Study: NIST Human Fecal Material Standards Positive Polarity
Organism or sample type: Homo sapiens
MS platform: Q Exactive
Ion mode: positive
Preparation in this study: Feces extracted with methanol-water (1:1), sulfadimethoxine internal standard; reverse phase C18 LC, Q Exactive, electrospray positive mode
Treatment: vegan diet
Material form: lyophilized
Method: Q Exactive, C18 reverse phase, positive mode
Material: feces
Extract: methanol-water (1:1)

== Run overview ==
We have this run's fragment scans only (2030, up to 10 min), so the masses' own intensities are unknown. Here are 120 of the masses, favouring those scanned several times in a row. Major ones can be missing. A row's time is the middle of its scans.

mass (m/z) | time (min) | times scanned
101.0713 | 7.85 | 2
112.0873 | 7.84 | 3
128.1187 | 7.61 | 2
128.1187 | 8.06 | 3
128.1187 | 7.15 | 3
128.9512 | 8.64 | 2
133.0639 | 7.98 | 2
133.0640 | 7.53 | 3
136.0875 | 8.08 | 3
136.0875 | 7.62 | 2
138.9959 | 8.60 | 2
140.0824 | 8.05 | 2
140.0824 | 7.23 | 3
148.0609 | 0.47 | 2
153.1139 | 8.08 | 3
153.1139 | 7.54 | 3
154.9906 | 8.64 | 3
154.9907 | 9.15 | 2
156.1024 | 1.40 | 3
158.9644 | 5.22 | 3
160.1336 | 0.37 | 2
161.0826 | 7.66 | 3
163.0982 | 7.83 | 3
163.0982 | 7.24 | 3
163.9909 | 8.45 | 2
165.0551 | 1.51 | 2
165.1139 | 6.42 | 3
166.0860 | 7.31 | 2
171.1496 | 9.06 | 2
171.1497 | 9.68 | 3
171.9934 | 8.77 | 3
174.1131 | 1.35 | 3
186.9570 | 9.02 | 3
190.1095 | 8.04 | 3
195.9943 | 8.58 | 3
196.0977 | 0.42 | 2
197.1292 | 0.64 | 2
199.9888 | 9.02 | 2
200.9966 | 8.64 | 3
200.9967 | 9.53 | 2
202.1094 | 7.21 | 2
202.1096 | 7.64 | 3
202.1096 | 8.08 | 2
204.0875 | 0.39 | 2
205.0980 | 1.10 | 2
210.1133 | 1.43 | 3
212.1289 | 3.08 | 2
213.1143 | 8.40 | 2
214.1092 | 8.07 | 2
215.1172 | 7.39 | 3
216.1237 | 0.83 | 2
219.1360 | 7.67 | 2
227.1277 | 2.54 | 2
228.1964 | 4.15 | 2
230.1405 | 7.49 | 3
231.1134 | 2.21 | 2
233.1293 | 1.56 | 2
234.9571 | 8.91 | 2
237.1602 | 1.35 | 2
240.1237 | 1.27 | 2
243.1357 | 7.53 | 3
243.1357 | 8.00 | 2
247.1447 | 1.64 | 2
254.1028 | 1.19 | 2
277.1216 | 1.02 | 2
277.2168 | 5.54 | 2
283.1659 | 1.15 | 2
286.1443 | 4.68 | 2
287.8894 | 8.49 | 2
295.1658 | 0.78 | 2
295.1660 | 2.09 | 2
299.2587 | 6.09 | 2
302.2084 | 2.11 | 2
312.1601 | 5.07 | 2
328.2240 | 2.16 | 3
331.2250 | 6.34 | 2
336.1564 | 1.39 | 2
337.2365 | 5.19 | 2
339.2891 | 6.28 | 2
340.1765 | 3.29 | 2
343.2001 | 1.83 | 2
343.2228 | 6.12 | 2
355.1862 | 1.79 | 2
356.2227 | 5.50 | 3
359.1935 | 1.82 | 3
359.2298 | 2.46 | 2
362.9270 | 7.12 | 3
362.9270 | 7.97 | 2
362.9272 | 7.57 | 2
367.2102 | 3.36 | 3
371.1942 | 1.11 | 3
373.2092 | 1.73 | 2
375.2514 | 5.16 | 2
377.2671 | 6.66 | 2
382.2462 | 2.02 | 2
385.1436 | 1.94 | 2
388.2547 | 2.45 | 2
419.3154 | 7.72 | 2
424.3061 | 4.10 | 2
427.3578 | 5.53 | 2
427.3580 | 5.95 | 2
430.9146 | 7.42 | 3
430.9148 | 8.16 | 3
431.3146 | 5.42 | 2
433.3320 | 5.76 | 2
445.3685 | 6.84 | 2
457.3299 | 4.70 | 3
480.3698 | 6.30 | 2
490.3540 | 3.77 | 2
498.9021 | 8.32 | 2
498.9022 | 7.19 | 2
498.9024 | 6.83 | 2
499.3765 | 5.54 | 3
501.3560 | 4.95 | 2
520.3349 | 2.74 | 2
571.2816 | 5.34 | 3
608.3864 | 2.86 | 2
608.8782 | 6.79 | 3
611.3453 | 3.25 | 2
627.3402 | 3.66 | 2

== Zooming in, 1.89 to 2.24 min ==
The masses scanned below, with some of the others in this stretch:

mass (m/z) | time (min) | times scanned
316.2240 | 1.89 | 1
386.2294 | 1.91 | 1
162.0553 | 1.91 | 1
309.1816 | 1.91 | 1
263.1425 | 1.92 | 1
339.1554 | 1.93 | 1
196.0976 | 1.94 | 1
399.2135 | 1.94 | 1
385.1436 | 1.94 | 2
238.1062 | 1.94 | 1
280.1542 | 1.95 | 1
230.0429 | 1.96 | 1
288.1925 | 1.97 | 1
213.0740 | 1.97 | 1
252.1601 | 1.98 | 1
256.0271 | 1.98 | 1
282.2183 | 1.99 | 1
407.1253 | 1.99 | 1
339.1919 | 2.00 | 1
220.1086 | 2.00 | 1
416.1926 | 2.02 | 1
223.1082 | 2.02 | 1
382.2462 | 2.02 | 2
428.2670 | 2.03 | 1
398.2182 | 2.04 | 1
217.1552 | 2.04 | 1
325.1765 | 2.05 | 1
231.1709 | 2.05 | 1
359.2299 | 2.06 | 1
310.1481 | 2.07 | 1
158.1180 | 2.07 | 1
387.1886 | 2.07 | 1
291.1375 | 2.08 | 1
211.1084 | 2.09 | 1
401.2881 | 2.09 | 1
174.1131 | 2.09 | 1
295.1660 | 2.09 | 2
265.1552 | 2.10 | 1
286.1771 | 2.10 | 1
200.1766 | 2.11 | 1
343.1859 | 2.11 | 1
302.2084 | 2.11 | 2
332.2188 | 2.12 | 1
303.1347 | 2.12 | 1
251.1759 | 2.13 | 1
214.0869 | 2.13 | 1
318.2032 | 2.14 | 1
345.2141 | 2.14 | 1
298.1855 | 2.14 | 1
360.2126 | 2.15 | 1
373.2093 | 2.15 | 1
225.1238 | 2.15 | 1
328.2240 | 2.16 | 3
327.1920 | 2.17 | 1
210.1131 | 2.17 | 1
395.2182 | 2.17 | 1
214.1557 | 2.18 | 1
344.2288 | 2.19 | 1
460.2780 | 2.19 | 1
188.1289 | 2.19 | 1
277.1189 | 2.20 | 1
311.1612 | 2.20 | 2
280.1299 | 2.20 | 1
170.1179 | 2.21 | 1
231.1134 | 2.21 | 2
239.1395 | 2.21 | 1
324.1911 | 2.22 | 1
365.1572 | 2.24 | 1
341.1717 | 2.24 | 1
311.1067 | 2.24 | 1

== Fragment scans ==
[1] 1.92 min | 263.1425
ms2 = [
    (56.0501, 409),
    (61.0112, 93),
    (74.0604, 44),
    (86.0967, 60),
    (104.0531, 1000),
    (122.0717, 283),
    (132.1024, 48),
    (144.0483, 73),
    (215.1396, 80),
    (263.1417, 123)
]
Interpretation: The ion is C11H23N2O3S+. (p = 1.00). Likely class: Carboxylic acids and derivatives.
Peak assignments:
  56.0501: C3H6N+
  61.0112: C2H5S+
  74.0604: C3H8NO+
  86.0967: C5H12N+
  104.0531: C4H10NS+
  132.1024: C6H14NO2+
  144.0483: C6H10NOS+
  215.1396: C10H19N2O3+ (CH4S lost)
  263.1417: C11H23N2O3S+ (precursor)

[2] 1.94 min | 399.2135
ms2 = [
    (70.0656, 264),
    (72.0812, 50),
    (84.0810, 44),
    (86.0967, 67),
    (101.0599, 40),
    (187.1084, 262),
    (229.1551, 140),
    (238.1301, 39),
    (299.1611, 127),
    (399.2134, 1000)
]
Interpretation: Ion C19H31N2O7+; neutral C19H30N2O7, RDBE 6; structure open.
Peak assignments:
  70.0656: C4H8N+
  72.0812: C4H10N+
  84.0810: C5H10N+
  86.0967: C5H12N+
  101.0599: C5H9O2+
  187.1084: C8H15N2O3+
  229.1551: C11H21N2O3+
  238.1301: C9H20NO6+
  299.1611: C14H23N2O5+
  399.2134: C19H31N2O7+ (precursor)

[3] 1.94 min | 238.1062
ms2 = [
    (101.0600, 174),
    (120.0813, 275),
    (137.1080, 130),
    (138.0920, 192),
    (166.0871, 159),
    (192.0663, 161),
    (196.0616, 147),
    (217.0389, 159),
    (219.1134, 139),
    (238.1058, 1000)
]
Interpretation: Fragments with one fitting formula: 166.0871 C9H12NO2+, 138.0920 C8H12NO+, 120.0813 C8H10N+, 101.0600 C5H9O2+. Often a marker: 120.0813 (phenylalanine immonium); isomers are possible.

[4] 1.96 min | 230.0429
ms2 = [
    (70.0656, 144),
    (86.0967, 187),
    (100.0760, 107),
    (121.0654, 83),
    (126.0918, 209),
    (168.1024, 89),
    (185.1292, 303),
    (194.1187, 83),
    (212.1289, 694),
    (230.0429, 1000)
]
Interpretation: Tentative composition C10H9NNaO4+. This ion alone may not settle the call.

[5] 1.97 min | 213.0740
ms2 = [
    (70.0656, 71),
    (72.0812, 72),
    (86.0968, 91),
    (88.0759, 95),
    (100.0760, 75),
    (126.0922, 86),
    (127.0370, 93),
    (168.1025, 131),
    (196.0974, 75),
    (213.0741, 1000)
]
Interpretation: Fragments with one fitting formula: 70.0656 C4H8N+. Often a marker: 70.0656 (proline immonium); isomers are possible.

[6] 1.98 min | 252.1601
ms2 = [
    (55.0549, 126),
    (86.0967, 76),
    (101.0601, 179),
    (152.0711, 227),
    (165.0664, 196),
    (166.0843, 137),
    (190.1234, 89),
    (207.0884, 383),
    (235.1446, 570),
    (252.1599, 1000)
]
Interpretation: Fragments with one fitting formula: 152.0711 C8H10NO2+, 101.0601 C5H9O2+, 86.0967 C5H12N+, 55.0549 C4H7+.

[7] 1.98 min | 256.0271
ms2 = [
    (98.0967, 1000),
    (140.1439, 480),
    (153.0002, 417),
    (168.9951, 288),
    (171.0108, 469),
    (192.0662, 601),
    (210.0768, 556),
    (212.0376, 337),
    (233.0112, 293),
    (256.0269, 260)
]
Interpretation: Precursor loses CO2 to 212.0376.

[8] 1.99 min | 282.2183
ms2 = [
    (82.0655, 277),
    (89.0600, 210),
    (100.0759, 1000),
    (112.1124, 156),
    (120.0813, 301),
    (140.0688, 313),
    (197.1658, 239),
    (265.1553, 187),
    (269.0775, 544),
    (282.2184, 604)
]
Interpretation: The ion is C15H28N3O2+. A better scan would help confirm this. (p = 0.91).
Peak assignments:
  82.0655: C5H8N+
  100.0759: C5H10NO+
  112.1124: C7H14N+
  120.0813: C8H10N+
  197.1658: C11H21N2O+ (C4H7NO lost)
  282.2184: C15H28N3O2+ (precursor)

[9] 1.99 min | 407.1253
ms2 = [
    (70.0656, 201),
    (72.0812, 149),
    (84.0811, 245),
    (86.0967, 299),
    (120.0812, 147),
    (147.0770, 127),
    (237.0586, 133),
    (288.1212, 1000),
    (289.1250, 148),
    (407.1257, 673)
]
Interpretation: Tentative composition C17H24N2NaO6S+. This ion alone may not settle the call. (p = 0.71).
Peak assignments:
  70.0656: C4H8N+
  72.0812: C4H10N+
  84.0811: C5H10N+
  86.0967: C5H12N+
  120.0812: C8H10N+
  147.0770: C5H11N2O3+
  237.0586: C12H13O3S+
  288.1212: C14H19NNaO4+
  407.1257: C17H24N2NaO6S+ (precursor)

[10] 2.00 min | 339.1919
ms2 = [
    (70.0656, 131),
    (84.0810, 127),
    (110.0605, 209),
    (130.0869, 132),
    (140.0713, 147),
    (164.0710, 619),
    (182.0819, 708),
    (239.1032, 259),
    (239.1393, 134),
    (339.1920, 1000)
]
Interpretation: Tentative composition C17H27N2O5+. A better scan would help confirm this. (p = 0.74).
Peak assignments:
  70.0656: C4H8N+
  84.0810: C5H10N+
  110.0605: C6H8NO+
  130.0869: C6H12NO2+
  140.0713: C7H10NO2+
  164.0710: C9H10NO2+
  182.0819: C9H12NO3+
  239.1032: C11H15N2O4+
  239.1393: C12H19N2O3+
  339.1920: C17H27N2O5+ (precursor)

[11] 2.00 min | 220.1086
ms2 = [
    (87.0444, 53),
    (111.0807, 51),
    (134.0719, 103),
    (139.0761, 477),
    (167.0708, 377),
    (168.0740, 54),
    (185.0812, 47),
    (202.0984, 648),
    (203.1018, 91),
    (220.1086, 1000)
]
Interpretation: Tentative composition C11H14N3O2+. This spectrum alone may not be enough to confirm it. (p = 0.79).
Candidates for C11H13N3O2 [M+H]+, with the chance of each:
  4-(1H-benzimidazol-2-ylamino)butanoic acid, O=C(O)CCCNc1nc2ccccc2[nH]1 45%
  none of these 55%
Peak assignments:
  87.0444: C4H7O2+
  111.0807: C7H11O+
  134.0719: C7H8N3+ (C4H6O2 lost)
  139.0761: C8H11O2+ (C3H3N3 lost)
  202.0984: C11H12N3O+ (H2O lost)
  220.1086: C11H14N3O2+ (precursor)

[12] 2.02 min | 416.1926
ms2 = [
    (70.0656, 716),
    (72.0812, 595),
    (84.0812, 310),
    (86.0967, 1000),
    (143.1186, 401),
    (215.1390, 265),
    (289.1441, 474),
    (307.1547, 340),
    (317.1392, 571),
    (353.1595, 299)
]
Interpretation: Fragments with one fitting formula: 143.1186 C7H15N2O+, 86.0967 C5H12N+, 84.0812 C5H10N+, 72.0812 C4H10N+, 70.0656 C4H8N+. Often a marker: 86.0967 (leucine or isoleucine immonium), 84.0812 (lysine or pipecolate immonium), 70.0656 (proline immonium); isomers are possible.

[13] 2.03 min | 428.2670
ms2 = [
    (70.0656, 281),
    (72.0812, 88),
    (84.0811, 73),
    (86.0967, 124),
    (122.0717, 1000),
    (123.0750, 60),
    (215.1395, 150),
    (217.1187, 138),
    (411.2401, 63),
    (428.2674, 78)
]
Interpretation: Tentative composition C23H34N5O3+. (p = 0.51).
Peak assignments:
  70.0656: C4H8N+
  72.0812: C4H10N+
  84.0811: C5H10N+
  86.0967: C5H12N+
  122.0717: C6H8N3+
  215.1395: C10H19N2O3+
  411.2401: C23H31N4O3+ (NH3 lost)
  428.2674: C23H34N5O3+ (precursor)

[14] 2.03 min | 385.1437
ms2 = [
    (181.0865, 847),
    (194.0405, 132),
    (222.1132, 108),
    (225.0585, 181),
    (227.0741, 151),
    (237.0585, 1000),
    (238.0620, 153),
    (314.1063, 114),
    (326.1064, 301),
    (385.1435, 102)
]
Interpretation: Ion C17H25N2O6S+, likely [M+H]+ of C17H24N2O6S; structure open. (p = 0.72).
Peak assignments:
  181.0865: C10H13O3+
  194.0405: C10H10O2S+•
  222.1132: C12H16NO3+
  225.0585: C11H13O3S+
  227.0741: C11H15O3S+
  237.0585: C12H13O3S+
  314.1063: C14H20NO5S+ (C3H5NO lost)
  326.1064: C15H20NO5S+ (C2H5NO lost)
  385.1435: C17H25N2O6S+ (precursor)

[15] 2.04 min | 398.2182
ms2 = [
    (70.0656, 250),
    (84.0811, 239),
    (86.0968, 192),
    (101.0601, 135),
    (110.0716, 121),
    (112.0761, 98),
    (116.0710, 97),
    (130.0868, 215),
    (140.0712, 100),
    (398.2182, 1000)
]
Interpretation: Candidate ion formulas, none certain: C20H32NO7+ 0.77. Fragments with one fitting formula: 140.0712 C7H10NO2+, 130.0868 C6H12NO2+, 116.0710 C5H10NO2+, 112.0761 C6H10NO+, 101.0601 C5H9O2+, 86.0968 C5H12N+, 84.0811 C5H10N+, 70.0656 C4H8N+. Often a marker: 86.0968 (leucine or isoleucine immonium), 84.0811 (lysine or pipecolate immonium), 70.0656 (proline immonium); isomers are possible.

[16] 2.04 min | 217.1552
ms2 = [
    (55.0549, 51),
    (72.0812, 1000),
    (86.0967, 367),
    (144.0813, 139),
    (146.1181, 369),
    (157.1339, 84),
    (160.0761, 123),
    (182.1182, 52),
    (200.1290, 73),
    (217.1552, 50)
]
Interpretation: Level 3: related to the [M+H]+ ion of ValylIsoleucine, CCC(C)C(NC(=O)C(N)C(C)C)C(=O)O, with -CH2 (-14.0157 Da). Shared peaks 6, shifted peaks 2. So [M+H]+ of C10H20N2O3. Treat the relationship as a lead only.
Peak assignments:
  55.0549: C4H7+
  72.0812: C4H10N+
  86.0967: C5H12N+
  217.1552: C10H21N2O3+ (precursor)

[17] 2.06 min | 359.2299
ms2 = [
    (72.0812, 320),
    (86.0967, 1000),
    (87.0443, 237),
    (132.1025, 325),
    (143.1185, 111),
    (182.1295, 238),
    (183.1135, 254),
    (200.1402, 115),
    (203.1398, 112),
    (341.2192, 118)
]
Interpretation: Tentatively Gln-Val-Leu, CC(C)CC(NC(=O)C(NC(=O)C(N)CCC(N)=O)C(C)C)C(=O)O or a related isomer (C16H30N4O5, [M+H]+). (p = 0.51).
Candidates for C16H30N4O5 [M+H]+, with the chance of each:
  Gln-Val-Leu, CC(C)CC(NC(=O)C(NC(=O)C(N)CCC(N)=O)C(C)C)C(=O)O 33%
  Gln-Val-Ile, CCC(C)C(NC(=O)C(NC(=O)C(N)CCC(N)=O)C(C)C)C(=O)O 12%
  none of these 55%
Peak assignments:
  72.0812: C4H10N+
  86.0967: C5H12N+
  87.0443: C4H7O2+
  132.1025: C6H14NO2+
  143.1185: C7H15N2O+
  182.1295: C9H16N3O+
  183.1135: C9H15N2O2+
  200.1402: C9H18N3O2+
  203.1398: C9H19N2O3+
  341.2192: C16H29N4O4+ (H2O lost)

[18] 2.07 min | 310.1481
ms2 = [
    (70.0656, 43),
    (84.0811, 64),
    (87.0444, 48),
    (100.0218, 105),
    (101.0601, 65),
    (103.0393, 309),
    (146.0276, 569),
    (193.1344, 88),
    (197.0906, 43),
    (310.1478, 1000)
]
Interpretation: Candidate ion formulas, none certain: C16H24NO3S+ 0.59. The first would be C16H23NO3S as [M+H]+. If C16H24NO3S+: fragment formulas: 146.0276 C5H8NO2S+, 103.0393 C4H7O3+, 101.0601 C5H9O2+, 100.0218 C4H6NS+, 87.0444 C4H7O2+, 84.0811 C5H10N+, 70.0656 C4H8N+.

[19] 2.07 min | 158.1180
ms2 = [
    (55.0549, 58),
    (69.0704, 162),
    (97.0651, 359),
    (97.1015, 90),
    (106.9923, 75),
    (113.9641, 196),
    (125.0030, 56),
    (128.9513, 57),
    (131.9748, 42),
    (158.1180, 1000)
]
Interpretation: Ion C8H16NO2+, likely [M+H]+ of C8H15NO2; structure open. (p = 0.83).
Peak assignments:
  55.0549: C4H7+
  69.0704: C5H9+ (C3H7NO2 lost)
  97.0651: C6H9O+ (C2H7NO lost)
  97.1015: C7H13+ (CH3NO2 lost)
  158.1180: C8H16NO2+ (precursor)

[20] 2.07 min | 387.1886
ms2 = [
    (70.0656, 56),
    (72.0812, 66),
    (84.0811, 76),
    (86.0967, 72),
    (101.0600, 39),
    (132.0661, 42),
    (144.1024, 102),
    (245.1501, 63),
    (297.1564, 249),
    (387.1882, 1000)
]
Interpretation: Tentative composition C16H27N4O7+. (p = 0.81).
Peak assignments:
  70.0656: C4H8N+
  72.0812: C4H10N+
  84.0811: C5H10N+
  86.0967: C5H12N+
  101.0600: C5H9O2+
  132.0661: C5H10NO3+
  144.1024: C7H14NO2+
  245.1501: C11H21N2O4+
  297.1564: C13H21N4O4+ (C3H6O3 lost)
  387.1882: C16H27N4O7+ (precursor)

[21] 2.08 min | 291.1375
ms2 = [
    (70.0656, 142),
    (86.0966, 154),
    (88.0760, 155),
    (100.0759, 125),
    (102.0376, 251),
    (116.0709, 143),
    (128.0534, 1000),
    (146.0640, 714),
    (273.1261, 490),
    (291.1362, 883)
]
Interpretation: Precursor loses H2O to 273.1261. Fragments with one fitting formula: 116.0709 C5H10NO2+, 100.0759 C5H10NO+, 88.0760 C4H10NO+, 86.0966 C5H12N+, 70.0656 C4H8N+. Often a marker: 86.0966 (leucine or isoleucine immonium); isomers are possible.

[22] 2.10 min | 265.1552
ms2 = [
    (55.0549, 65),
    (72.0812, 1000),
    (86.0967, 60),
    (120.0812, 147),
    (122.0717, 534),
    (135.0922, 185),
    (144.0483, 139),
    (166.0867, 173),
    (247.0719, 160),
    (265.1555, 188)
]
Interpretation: Likely Valylphenylalanine, CC(C)C(N)C(=O)NC(Cc1ccccc1)C(=O)O or a close isomer (C14H20N2O3, [M+H]+). (p = 0.76).
Peak assignments:
  55.0549: C4H7+
  72.0812: C4H10N+
  86.0967: C5H12N+
  120.0812: C8H10N+
  135.0922: C8H11N2+
  166.0867: C9H12NO2+ (C5H9NO lost)
  265.1555: C14H21N2O3+ (precursor)

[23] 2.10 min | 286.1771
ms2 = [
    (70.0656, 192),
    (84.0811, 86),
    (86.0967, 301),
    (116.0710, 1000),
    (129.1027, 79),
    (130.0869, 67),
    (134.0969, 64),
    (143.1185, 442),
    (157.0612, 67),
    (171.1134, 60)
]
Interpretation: Level 3: related to the [M+H]+ ion of Leucylproline, CC(C)CC(N)C(=O)N1CCCC1C(=O)O, with +C2H3NO (+57.0215 Da). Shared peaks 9, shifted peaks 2. Ion C13H24N3O4+, neutral C13H23N3O4. The formula is firmer than the structure.
Peak assignments:
  70.0656: C4H8N+
  84.0811: C5H10N+
  86.0967: C5H12N+
  116.0710: C5H10NO2+
  129.1027: C6H13N2O+
  130.0869: C6H12NO2+
  143.1185: C7H15N2O+

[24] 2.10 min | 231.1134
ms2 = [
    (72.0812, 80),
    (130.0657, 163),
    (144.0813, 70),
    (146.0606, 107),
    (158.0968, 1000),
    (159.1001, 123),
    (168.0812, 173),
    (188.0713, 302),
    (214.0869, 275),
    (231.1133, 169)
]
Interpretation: Tetrahydroharman-3-carboxylic acid, C13H14N2O2, [M+H]+, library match (level 2). SMILES CC1NC(C(=O)O)Cc2c1[nH]c1ccccc21.
Peak assignments:
  130.0657: C9H8N+ indolylmethyl (quinolinium)
  144.0813: C10H10N+ (C3H5NO2 lost)
  146.0606: C9H8NO+ (C4H7NO lost)
  158.0968: C11H12N+ (C2H3NO2 lost)
  168.0812: C12H10N+ (CH5NO2 lost)
  188.0713: C11H10NO2+ (C2H5N lost)
  214.0869: C13H12NO2+ (NH3 lost)
  231.1133: C13H15N2O2+ (precursor)

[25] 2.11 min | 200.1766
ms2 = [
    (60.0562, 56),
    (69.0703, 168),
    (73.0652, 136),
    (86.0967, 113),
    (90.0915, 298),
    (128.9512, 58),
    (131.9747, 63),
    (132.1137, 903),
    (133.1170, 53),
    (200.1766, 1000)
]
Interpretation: Ion C10H22N3O+, likely [M+H]+ of C10H21N3O; structure open. (p = 0.74).
Candidates for C10H21N3O [M+H]+, with the chance of each:
  CC(C)=CCN(CCCCO)C(=N)N (in silico) 12%
  none of these 88%
Peak assignments:
  69.0703: C5H9+
  73.0652: C4H9O+
  86.0967: C5H12N+
  90.0915: C4H12NO+
  132.1137: C5H14N3O+ (C5H8 lost)
  200.1766: C10H22N3O+ (precursor)

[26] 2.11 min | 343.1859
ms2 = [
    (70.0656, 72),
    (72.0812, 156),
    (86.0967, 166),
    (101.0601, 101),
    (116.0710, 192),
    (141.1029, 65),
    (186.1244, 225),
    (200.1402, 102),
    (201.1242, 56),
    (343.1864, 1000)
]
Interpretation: Fragments with one fitting formula: 141.1029 C7H13N2O+, 116.0710 C5H10NO2+, 101.0601 C5H9O2+, 86.0967 C5H12N+, 72.0812 C4H10N+, 70.0656 C4H8N+. Often a marker: 86.0967 (leucine or isoleucine immonium), 70.0656 (proline immonium); isomers are possible.

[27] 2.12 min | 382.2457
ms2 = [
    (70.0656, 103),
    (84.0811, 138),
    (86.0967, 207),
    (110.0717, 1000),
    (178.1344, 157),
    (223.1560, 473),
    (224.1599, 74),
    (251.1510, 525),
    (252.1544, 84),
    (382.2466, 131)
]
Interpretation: Ion C18H32N5O4+, likely [M+H]+ of C18H31N5O4; structure open. (p = 0.98). Likely class: Polypeptides.
Candidates for C18H31N5O4 [M+H]+, with the chance of each:
  CC(C)CC(NC(=O)C(CC(C)C)NC(=O)C(N)Cc1cnc[nH]1)C(=O)O 16%
  CCC(C)C(NC(=O)C(CC(C)C)NC(=O)C(N)Cc1cnc[nH]1)C(=O)O 8%
  CCC(C)C(NC(=O)C(NC(=O)C(N)Cc1cnc[nH]1)C(C)CC)C(=O)O 8%
  CCC(C)C(NC(=O)C(N)Cc1cnc[nH]1)C(=O)NC(CC(C)C)C(=O)O 6%
  none of these 62%
Peak assignments:
  70.0656: C4H8N+
  84.0811: C5H10N+
  86.0967: C5H12N+
  110.0717: C5H8N3+
  178.1344: C10H16N3+
  223.1560: C11H19N4O+
  251.1510: C12H19N4O2+
  382.2466: C18H32N5O4+ (precursor)

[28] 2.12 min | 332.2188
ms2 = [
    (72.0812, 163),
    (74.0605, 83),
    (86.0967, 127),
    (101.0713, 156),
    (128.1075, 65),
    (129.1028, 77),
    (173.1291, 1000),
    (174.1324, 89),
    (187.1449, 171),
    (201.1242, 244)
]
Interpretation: Ion C15H30N3O5+, likely [M+H]+ of C15H29N3O5; structure open. (p = 0.98).
Candidates for C15H29N3O5 [M+H]+, with the chance of each:
  Thr-Val-Ile, CCC(C)C(NC(=O)C(NC(=O)C(N)C(C)O)C(C)C)C(=O)O 19%
  Thr-Val-Leu, CC(C)CC(NC(=O)C(NC(=O)C(N)C(C)O)C(C)C)C(=O)O 17%
  none of these 64%
Peak assignments:
  72.0812: C4H10N+
  74.0605: C3H8NO+
  86.0967: C5H12N+
  101.0713: C4H9N2O+
  128.1075: C7H14NO+
  129.1028: C6H13N2O+
  173.1291: C8H17N2O2+
  187.1449: C9H19N2O2+
  201.1242: C9H17N2O3+

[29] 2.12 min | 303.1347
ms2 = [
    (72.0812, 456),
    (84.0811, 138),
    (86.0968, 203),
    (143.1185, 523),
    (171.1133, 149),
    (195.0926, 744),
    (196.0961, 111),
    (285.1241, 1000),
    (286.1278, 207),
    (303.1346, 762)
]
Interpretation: [M+H]+ of C16H18N2O4; best candidate, uncertain: Aspergillspin B, OCC(O)C(O)CC(O)c1nccc2c1[nH]c1ccccc12. (p = 0.53).
Candidates for C16H18N2O4 [M+H]+, with the chance of each:
  Aspergillspin B, OCC(O)C(O)CC(O)c1nccc2c1[nH]c1ccccc12 53%
  none of these 47%
Peak assignments:
  72.0812: C4H10N+
  84.0811: C5H10N+
  86.0968: C5H12N+
  171.1133: C8H15N2O2+
  195.0926: C13H11N2+
  285.1241: C16H17N2O3+ (H2O lost)
  303.1346: C16H19N2O4+ (precursor)

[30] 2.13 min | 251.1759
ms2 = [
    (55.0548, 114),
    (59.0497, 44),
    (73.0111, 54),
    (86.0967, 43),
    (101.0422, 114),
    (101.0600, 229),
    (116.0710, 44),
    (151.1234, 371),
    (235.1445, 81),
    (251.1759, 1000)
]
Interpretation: Tentative composition C14H23N2O2+. (p = 0.77).
Peak assignments:
  55.0548: C4H7+
  59.0497: C3H7O+
  86.0967: C5H12N+
  101.0600: C5H9O2+
  116.0710: C5H10NO2+
  151.1234: C9H15N2+
  235.1445: C13H19N2O2+ (CH4 lost)
  251.1759: C14H23N2O2+ (precursor)

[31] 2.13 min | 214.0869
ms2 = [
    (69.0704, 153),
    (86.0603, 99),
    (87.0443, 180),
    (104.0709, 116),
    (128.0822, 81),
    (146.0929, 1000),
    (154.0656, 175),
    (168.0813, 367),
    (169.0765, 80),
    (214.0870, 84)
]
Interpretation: Comes out with scan 24, and together they fit one molecule, C13H14N2O2, as [M+H]+ there and [M+H-NH3]+ here. So this ion is probably C13H12NO2+.

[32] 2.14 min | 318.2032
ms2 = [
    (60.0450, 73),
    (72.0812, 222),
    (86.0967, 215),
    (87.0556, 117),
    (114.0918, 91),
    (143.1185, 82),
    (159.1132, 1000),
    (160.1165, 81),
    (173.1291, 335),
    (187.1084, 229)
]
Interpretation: Ion C14H28N3O5+, likely [M+H]+ of C14H27N3O5; structure open. (p = 0.99).
Candidates for C14H27N3O5 [M+H]+, with the chance of each:
  Ser-Val-Ile, CCC(C)C(NC(=O)C(NC(=O)C(N)CO)C(C)C)C(=O)O 20%
  Ser-Val-Leu, CC(C)CC(NC(=O)C(NC(=O)C(N)CO)C(C)C)C(=O)O 15%
  Ser-Leu-Val, CC(C)CC(NC(=O)C(N)CO)C(=O)NC(C(=O)O)C(C)C 7%
  none of these 58%
Peak assignments:
  60.0450: C2H6NO+
  72.0812: C4H10N+
  86.0967: C5H12N+
  87.0556: C3H7N2O+
  114.0918: C6H12NO+
  143.1185: C7H15N2O+
  159.1132: C7H15N2O2+
  173.1291: C8H17N2O2+
  187.1084: C8H15N2O3+

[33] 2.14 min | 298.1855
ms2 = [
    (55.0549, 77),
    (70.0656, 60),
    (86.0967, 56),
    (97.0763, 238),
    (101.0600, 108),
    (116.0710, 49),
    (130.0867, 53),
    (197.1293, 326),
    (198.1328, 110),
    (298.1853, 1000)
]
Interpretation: Fragments with one fitting formula: 130.0867 C6H12NO2+, 116.0710 C5H10NO2+, 101.0600 C5H9O2+, 97.0763 C5H9N2+, 86.0967 C5H12N+, 70.0656 C4H8N+, 55.0549 C4H7+. Often a marker: 86.0967 (leucine or isoleucine immonium), 70.0656 (proline immonium); isomers are possible.

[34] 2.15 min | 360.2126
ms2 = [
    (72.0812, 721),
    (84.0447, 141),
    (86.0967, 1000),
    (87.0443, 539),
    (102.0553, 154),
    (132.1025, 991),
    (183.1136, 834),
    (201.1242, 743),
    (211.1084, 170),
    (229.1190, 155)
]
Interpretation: Tentatively Glu-Val-Leu, CC(C)CC(NC(=O)C(NC(=O)C(N)CCC(=O)O)C(C)C)C(=O)O or a related isomer (C16H29N3O6, [M+H]+). (p = 0.52).
Candidates for C16H29N3O6 [M+H]+, with the chance of each:
  Glu-Val-Leu, CC(C)CC(NC(=O)C(NC(=O)C(N)CCC(=O)O)C(C)C)C(=O)O 36%
  Glu-Val-Ile, CCC(C)C(NC(=O)C(NC(=O)C(N)CCC(=O)O)C(C)C)C(=O)O 5%
  none of these 59%
Peak assignments:
  72.0812: C4H10N+
  84.0447: C4H6NO+
  86.0967: C5H12N+
  87.0443: C4H7O2+
  102.0553: C4H8NO2+
  132.1025: C6H14NO2+
  183.1136: C9H15N2O2+
  201.1242: C9H17N2O3+
  211.1084: C10H15N2O3+
  229.1190: C10H17N2O4+

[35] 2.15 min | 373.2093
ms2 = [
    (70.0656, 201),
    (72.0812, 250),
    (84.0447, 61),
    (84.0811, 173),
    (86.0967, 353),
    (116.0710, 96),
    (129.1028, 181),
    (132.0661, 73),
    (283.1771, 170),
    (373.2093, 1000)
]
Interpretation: Tentative composition C16H29N4O6+. (p = 0.59).
Peak assignments:
  70.0656: C4H8N+
  72.0812: C4H10N+
  84.0447: C4H6NO+
  84.0811: C5H10N+
  86.0967: C5H12N+
  116.0710: C5H10NO2+
  129.1028: C6H13N2O+
  132.0661: C5H10NO3+
  283.1771: C13H23N4O3+ (C3H6O3 lost)
  373.2093: C16H29N4O6+ (precursor)

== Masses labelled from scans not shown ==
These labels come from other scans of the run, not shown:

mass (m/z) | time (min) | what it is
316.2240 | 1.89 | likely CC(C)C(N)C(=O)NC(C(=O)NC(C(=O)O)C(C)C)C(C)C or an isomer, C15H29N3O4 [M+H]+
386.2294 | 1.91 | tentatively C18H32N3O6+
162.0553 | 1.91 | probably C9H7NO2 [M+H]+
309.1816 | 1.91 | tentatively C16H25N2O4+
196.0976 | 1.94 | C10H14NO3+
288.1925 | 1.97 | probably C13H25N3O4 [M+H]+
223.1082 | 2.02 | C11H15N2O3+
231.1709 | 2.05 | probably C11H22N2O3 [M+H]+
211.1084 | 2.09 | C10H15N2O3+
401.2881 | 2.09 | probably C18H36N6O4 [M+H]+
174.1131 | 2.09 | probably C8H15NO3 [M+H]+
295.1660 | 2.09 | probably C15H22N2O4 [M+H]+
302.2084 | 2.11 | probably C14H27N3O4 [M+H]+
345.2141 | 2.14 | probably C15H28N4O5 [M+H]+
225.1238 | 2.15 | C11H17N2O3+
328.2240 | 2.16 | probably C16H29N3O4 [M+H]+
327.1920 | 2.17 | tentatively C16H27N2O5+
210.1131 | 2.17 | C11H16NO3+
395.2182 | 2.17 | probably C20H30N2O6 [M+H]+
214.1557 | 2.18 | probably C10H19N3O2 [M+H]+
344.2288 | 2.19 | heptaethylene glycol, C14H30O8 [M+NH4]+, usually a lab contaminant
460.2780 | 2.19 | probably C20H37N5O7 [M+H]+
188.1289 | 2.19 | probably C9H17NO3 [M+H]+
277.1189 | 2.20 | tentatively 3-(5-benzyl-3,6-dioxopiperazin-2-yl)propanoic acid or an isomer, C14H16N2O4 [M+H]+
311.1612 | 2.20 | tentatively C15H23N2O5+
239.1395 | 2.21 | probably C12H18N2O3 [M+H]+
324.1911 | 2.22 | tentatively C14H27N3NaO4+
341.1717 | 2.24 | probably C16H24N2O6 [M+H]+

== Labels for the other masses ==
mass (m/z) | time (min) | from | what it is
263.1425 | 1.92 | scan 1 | C11H23N2O3S+
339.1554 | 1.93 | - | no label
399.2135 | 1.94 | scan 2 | C19H31N2O7+
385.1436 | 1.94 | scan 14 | probably C17H24N2O6S [M+H]+
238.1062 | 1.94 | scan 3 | no label
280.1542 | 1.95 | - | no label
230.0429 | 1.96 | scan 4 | tentatively C10H9NNaO4+
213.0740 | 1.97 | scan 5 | no label
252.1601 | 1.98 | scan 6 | no label
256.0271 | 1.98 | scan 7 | no label
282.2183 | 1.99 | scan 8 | probably C15H28N3O2+
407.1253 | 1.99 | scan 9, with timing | probably [M+Na]+ of the molecule that gives 385.1436 (C17H24N2O6S)
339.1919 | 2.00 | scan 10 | tentatively C17H27N2O5+
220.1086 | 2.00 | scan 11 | tentatively C11H14N3O2+
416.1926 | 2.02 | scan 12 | no label
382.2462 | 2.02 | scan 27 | probably C18H31N5O4 [M+H]+
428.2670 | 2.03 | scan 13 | tentatively C23H34N5O3+
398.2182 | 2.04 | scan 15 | no label
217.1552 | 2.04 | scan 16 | probably C10H20N2O3 [M+H]+
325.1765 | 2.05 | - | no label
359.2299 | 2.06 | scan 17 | tentatively Gln-Val-Leu or an isomer, C16H30N4O5 [M+H]+
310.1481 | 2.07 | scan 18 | no label
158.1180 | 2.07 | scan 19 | probably C8H15NO2 [M+H]+
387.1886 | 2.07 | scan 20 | tentatively C16H27N4O7+
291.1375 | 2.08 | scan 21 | no label
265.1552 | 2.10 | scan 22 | likely Valylphenylalanine or an isomer, C14H20N2O3 [M+H]+
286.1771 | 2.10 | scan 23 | probably C13H23N3O4 [M+H]+
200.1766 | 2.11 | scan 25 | probably C10H21N3O [M+H]+
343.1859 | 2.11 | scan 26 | no label
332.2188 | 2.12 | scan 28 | probably C15H29N3O5 [M+H]+
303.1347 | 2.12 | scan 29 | tentatively Aspergillspin B, C16H18N2O4 [M+H]+
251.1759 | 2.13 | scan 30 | tentatively C14H23N2O2+
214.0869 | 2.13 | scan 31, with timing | probably [M+H-NH3]+ of the molecule that gives 231.1134 (putatively Tetrahydroharman-3-carboxylic acid)
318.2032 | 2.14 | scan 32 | probably C14H27N3O5 [M+H]+
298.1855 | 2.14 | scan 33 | no label
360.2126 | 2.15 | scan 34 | tentatively Glu-Val-Leu or an isomer, C16H29N3O6 [M+H]+
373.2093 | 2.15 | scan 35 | tentatively C16H29N4O6+
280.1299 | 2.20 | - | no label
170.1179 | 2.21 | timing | probably [M+H-H2O]+ of the molecule that gives 188.1289 (C9H17NO3)
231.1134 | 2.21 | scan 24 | putatively Tetrahydroharman-3-carboxylic acid, C13H14N2O2 [M+H]+
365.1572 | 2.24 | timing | probably [M+K]+ of the molecule that gives 344.2288 (heptaethylene glycol), usually a lab contaminant
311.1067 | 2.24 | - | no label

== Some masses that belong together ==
- At 1.94 min, 2 masses probably come from one molecule, C17H24N2O6S: 385.1436 [M+H]+ and 407.1253 [M+Na]+.
- At 2.19 min, 2 masses probably come from one molecule, heptaethylene glycol (C14H30O8), usually a lab contaminant: 344.2288 [M+NH4]+ and 365.1572 [M+K]+.
- At 2.19 min, 2 masses probably come from one molecule, C9H17NO3: 188.1289 [M+H]+ and 170.1179 [M+H-H2O]+.
- At 2.21 min, 2 masses probably come from one molecule, putatively Tetrahydroharman-3-carboxylic acid (C13H14N2O2): 231.1134 [M+H]+ and 214.0869 [M+H-NH3]+.